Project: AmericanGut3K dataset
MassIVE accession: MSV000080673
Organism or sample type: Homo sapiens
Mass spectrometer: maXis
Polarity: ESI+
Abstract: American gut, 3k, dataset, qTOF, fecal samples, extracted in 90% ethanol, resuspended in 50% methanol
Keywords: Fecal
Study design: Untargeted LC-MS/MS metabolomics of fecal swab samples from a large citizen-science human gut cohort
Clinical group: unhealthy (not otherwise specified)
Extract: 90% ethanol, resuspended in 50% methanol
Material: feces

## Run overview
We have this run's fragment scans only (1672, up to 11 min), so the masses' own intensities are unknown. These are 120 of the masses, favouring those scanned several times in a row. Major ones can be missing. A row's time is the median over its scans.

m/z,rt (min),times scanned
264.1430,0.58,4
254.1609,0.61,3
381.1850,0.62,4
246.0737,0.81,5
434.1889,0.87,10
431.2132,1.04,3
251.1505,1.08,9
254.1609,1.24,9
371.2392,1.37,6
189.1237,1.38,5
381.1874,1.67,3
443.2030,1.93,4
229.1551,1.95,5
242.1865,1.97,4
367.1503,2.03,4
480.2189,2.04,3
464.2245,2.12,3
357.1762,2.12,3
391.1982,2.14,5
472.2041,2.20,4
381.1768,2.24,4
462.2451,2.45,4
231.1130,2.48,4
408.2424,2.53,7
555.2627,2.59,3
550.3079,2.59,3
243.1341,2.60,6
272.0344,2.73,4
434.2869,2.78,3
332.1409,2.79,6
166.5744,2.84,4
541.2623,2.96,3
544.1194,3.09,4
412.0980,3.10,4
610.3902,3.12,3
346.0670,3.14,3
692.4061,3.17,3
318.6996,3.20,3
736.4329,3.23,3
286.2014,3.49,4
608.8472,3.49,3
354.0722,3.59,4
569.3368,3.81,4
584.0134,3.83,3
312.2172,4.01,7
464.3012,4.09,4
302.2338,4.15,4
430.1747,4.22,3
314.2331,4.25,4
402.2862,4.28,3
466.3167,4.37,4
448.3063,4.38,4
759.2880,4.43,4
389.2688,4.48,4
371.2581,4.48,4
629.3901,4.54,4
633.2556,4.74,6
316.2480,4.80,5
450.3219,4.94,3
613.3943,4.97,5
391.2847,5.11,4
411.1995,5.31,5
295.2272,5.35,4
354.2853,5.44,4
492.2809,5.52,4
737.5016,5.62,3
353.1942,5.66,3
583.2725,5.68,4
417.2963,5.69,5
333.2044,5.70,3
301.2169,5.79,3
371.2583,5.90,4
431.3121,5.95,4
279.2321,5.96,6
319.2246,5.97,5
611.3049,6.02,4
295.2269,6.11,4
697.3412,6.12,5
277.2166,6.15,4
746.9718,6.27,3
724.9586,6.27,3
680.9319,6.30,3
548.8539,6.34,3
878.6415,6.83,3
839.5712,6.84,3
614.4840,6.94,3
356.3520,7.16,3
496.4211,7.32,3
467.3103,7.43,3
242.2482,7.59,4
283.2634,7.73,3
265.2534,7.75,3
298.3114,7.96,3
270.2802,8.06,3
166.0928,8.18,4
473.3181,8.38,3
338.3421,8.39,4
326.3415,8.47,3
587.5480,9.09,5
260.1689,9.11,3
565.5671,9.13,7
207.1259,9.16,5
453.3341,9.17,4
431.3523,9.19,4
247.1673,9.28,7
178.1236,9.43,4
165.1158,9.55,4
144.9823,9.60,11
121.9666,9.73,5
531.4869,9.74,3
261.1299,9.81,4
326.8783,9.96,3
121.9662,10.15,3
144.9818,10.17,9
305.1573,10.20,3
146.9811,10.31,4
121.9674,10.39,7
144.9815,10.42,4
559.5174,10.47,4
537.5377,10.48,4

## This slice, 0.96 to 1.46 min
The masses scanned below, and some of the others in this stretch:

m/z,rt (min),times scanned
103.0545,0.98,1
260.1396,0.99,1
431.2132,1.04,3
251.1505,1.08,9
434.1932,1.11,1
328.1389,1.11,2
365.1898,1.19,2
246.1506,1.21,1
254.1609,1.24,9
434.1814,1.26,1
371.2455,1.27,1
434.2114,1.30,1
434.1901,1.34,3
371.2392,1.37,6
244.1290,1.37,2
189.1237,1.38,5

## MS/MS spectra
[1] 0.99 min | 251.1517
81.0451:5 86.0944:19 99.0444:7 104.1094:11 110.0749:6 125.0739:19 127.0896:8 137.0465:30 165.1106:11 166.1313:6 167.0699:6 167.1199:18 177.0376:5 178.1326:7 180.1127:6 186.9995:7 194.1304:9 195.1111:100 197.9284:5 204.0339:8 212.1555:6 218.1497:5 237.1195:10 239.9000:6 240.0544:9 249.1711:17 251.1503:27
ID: Tentative composition C12H19N4O2+. This scan alone may not settle the call.

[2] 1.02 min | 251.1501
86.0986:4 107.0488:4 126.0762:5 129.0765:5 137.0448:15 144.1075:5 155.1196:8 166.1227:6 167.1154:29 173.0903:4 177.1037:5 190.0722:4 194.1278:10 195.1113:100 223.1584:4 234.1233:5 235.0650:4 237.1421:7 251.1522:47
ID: Likely formula C12H18N4O2 ([M+H]+, ion C12H19N4O2+). Class: Carboxylic acids and derivatives. This scan alone may not settle the call.
Chance of each structure for C12H18N4O2 [M+H]+: Cyclo(histidyl-leucyl), CC(C)CC1NC(=O)C(Cc2cnc[nH]2)NC1=O 0.30 | other 0.70
Assigned peaks: 107.0488 C7H7O+ (C5H12N4O lost) | 129.0765 C4H9N4O+ (C8H10O lost) | 137.0448 C5H5N4O+ (C7H14O lost) | 166.1227 C10H16NO+ (C2H3N3O lost) | 194.1278 C10H16N3O+ (C2H3NO lost) | 195.1113 C10H15N2O2+ (C2H4N2 lost) | 234.1233 C12H16N3O2+ (NH3 lost) | 251.1522 C12H19N4O2+ (precursor)

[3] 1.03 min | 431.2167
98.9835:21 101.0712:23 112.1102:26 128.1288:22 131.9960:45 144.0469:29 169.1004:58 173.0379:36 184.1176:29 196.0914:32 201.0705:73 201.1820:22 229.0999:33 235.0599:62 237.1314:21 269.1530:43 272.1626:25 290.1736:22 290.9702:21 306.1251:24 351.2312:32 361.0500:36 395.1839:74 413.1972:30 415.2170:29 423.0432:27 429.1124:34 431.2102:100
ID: Small ions: 169.1004 C13H13+, 101.0712 C4H9N2O+.

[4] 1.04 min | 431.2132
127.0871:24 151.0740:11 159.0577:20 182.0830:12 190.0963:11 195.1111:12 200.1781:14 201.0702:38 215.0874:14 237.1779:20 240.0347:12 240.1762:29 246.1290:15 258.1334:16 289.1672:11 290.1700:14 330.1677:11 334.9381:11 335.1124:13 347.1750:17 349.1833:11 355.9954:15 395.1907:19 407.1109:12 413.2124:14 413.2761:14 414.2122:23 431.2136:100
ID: Neutral losses: 2 H2O to 395.1907. Small ions: 127.0871 C6H11N2O+.

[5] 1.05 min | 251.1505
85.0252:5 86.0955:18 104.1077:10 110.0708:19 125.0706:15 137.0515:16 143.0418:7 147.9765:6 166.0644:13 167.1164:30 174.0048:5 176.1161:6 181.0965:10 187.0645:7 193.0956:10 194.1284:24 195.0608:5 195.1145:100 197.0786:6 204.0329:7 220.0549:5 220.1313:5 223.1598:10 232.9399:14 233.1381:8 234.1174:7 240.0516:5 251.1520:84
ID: Small ions: 104.1077 C5H14NO+, 86.0955 C5H12N+. Possible markers: 86.0955 (leucine or isoleucine immonium).

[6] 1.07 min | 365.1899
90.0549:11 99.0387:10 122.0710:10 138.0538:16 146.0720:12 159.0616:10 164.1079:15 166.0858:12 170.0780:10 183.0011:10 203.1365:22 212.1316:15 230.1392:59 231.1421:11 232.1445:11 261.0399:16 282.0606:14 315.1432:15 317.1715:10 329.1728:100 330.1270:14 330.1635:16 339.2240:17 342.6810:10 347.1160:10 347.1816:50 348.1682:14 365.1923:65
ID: Tentative composition C15H29N2O8+. This scan alone may not settle the call.

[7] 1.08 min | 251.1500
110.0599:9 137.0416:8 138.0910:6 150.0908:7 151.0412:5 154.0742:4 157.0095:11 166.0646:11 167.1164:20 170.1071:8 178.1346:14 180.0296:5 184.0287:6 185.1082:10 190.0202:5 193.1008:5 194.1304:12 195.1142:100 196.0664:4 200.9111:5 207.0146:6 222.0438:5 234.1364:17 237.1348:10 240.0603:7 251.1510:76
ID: Composition C12H19N4O2+; not identified further. This scan alone may not settle the call.

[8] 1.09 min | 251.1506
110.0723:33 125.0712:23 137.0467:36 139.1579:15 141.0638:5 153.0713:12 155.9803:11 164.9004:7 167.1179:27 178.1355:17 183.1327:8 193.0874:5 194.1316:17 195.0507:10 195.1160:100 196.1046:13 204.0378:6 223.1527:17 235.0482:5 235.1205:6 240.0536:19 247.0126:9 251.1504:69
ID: Composition C12H19N4O2+; not identified further. This scan alone may not settle the call.

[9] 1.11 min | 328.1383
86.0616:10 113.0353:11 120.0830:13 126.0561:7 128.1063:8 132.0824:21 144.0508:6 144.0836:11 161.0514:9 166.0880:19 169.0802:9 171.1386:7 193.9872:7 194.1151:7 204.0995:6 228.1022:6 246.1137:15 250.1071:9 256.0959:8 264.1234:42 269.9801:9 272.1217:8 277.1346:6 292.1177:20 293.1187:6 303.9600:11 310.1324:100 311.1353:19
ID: Likely formula C15H21NO7 ([M+H]+, ion C15H22NO7+).

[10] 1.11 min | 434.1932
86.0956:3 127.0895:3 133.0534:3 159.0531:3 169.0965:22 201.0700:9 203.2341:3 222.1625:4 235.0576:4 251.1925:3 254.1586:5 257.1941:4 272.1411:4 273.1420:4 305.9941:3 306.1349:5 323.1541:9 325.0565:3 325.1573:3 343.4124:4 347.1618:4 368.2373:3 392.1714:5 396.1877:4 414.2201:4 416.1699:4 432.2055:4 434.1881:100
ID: Ranked ion formulas (unconfirmed): C18H32N3O7S+ 0.10. Neutral losses: C6H10O5 to 272.1411. Small ions: 86.0956 C5H12N+.

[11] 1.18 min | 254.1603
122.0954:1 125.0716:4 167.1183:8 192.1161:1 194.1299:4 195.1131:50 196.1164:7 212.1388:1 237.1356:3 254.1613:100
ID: Tentatively Verpacamide A, NC(N)=NCCCC1NC(=O)C2CCCN2C1=O or a related isomer (C11H19N5O2, [M+H]+). Class: Carboxylic acids and derivatives.
Assigned peaks: 125.0716 C6H9N2O+ (C5H11N3O lost) | 167.1183 C9H15N2O+ (C2H5N3O lost) | 195.1131 C10H15N2O2+ (CH5N3 lost) | 237.1356 C11H17N4O2+ (NH3 lost) | 254.1613 C11H20N5O2+ (precursor)

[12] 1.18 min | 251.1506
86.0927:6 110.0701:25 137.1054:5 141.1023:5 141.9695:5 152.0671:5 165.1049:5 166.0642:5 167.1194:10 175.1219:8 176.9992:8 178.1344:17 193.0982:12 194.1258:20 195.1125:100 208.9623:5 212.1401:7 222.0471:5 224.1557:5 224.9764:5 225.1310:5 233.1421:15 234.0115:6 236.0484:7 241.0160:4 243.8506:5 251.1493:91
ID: Likely formula C12H18N4O2 ([M+H]+, ion C12H19N4O2+). Class: Carboxylic acids and derivatives. This scan alone may not settle the call.
Chance of each structure for C12H18N4O2 [M+H]+: Cyclo(histidyl-leucyl), CC(C)CC1NC(=O)C(Cc2cnc[nH]2)NC1=O 0.30 | other 0.70
Assigned peaks: 110.0701 C5H8N3+ (C7H11NO2 lost) | 141.1023 C7H13N2O+ (C5H6N2O lost) | 175.1219 C11H15N2+ (CH4N2O2 lost) | 178.1344 C10H16N3+ (C2H3NO2 lost) | 195.1125 C10H15N2O2+ (C2H4N2 lost) | 212.1401 C10H18N3O2+ (C2HN lost) | 251.1493 C12H19N4O2+ (precursor)

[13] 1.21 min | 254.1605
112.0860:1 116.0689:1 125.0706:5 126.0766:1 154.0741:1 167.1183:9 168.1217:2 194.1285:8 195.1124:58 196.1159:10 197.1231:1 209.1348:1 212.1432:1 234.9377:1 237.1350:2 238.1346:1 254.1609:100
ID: Tentatively Verpacamide A, NC(N)=NCCCC1NC(=O)C2CCCN2C1=O or a related isomer (C11H19N5O2, [M+H]+). Class: Carboxylic acids and derivatives.
Assigned peaks: 125.0706 C6H9N2O+ (C5H11N3O lost) | 167.1183 C9H15N2O+ (C2H5N3O lost) | 194.1285 C10H16N3O+ (CH4N2O lost) | 195.1124 C10H15N2O2+ (CH5N3 lost) | 254.1609 C11H20N5O2+ (precursor)

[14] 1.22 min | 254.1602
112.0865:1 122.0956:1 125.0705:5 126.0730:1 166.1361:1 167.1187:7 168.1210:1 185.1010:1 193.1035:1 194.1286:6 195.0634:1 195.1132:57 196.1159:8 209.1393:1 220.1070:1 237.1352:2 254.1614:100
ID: Tentatively Verpacamide A, NC(N)=NCCCC1NC(=O)C2CCCN2C1=O or a related isomer (C11H19N5O2, [M+H]+). Class: Carboxylic acids and derivatives.
Assigned peaks: 125.0705 C6H9N2O+ (C5H11N3O lost) | 194.1286 C10H16N3O+ (CH4N2O lost) | 195.1132 C10H15N2O2+ (CH5N3 lost) | 254.1614 C11H20N5O2+ (precursor)

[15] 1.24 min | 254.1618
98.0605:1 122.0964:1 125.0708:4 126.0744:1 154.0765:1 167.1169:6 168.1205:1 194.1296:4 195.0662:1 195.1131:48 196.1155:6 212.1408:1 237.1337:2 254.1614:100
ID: Tentatively Verpacamide A, NC(N)=NCCCC1NC(=O)C2CCCN2C1=O or a related isomer (C11H19N5O2, [M+H]+). Class: Carboxylic acids and derivatives.
Assigned peaks: 125.0708 C6H9N2O+ (C5H11N3O lost) | 167.1169 C9H15N2O+ (C2H5N3O lost) | 194.1296 C10H16N3O+ (CH4N2O lost) | 195.1131 C10H15N2O2+ (CH5N3 lost) | 254.1614 C11H20N5O2+ (precursor)

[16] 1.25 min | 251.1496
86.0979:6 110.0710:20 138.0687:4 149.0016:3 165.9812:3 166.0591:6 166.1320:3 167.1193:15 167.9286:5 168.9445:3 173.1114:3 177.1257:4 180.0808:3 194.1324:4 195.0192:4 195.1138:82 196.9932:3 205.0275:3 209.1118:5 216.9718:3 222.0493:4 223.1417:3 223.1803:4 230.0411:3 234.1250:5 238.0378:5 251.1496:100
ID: Composition C12H19N4O2+; not identified further. This scan alone may not settle the call.

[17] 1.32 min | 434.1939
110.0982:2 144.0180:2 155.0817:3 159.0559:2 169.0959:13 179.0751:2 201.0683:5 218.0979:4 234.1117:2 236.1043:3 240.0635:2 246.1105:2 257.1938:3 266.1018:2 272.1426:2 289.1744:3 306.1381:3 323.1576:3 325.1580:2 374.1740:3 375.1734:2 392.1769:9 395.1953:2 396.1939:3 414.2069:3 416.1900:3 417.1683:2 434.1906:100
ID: Neutral losses: NH3 to 417.1683, C2H4O2 to 374.1740, C6H10O5 to 272.1426.

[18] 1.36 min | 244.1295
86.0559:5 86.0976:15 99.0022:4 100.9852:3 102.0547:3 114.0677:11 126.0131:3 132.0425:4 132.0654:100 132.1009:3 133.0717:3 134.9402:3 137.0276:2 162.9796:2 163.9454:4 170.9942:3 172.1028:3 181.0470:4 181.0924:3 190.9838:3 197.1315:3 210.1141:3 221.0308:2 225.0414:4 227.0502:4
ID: Tentative composition C10H18N3O4+. Class: Carboxylic acids and derivatives.
Assigned peaks: 132.0654 C5H10NO3+ (C5H8N2O lost)

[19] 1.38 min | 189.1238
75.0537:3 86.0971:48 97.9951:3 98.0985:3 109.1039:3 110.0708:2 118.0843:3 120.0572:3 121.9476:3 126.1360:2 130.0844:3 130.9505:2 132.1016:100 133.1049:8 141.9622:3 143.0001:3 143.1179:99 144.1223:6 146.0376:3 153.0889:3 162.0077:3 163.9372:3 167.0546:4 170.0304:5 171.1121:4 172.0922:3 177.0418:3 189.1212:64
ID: C8H16N2O3, seen as [M+H]+. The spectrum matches Gly-Leu, C(=O)(O)C(CC(C)C)NC(=O)CN (MSI level 2). Stereochemistry is not determined. Class: Organic acids and derivatives / Carboxylic acids and derivatives.
Assigned peaks: 86.0971 C5H12N+ (C3H5NO3 lost) | 132.1016 C6H14NO2+ (C2H3NO lost) | 143.1179 C7H15N2O+ (CH2O2 lost) | 171.1121 C8H15N2O2+ (H2O lost) | 189.1212 C8H17N2O3+ (precursor)

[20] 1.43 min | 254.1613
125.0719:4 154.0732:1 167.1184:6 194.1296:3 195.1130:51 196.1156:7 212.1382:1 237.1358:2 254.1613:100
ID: Tentatively Verpacamide A, NC(N)=NCCCC1NC(=O)C2CCCN2C1=O or a related isomer (C11H19N5O2, [M+H]+). Class: Carboxylic acids and derivatives.
Assigned peaks: 167.1184 C9H15N2O+ (C2H5N3O lost) | 194.1296 C10H16N3O+ (CH4N2O lost) | 195.1130 C10H15N2O2+ (CH5N3 lost) | 254.1613 C11H20N5O2+ (precursor)

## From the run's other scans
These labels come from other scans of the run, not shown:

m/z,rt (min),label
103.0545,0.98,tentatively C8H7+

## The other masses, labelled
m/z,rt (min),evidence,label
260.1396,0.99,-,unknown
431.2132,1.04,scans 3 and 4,unknown
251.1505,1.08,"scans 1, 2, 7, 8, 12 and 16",probably C12H18N4O2 [M+H]+
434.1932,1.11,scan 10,unknown
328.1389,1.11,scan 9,probably C15H21NO7 [M+H]+
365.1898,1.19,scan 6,tentatively C15H29N2O8+
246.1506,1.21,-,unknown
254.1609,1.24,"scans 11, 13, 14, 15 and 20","tentatively Verpacamide A or an isomer, C11H19N5O2 [M+H]+"
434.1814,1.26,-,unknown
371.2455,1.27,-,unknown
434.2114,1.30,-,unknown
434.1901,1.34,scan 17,unknown
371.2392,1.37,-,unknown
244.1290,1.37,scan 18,tentatively C10H18N3O4+
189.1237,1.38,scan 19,"putatively Gly-Leu or an isomer, C8H16N2O3 [M+H]+"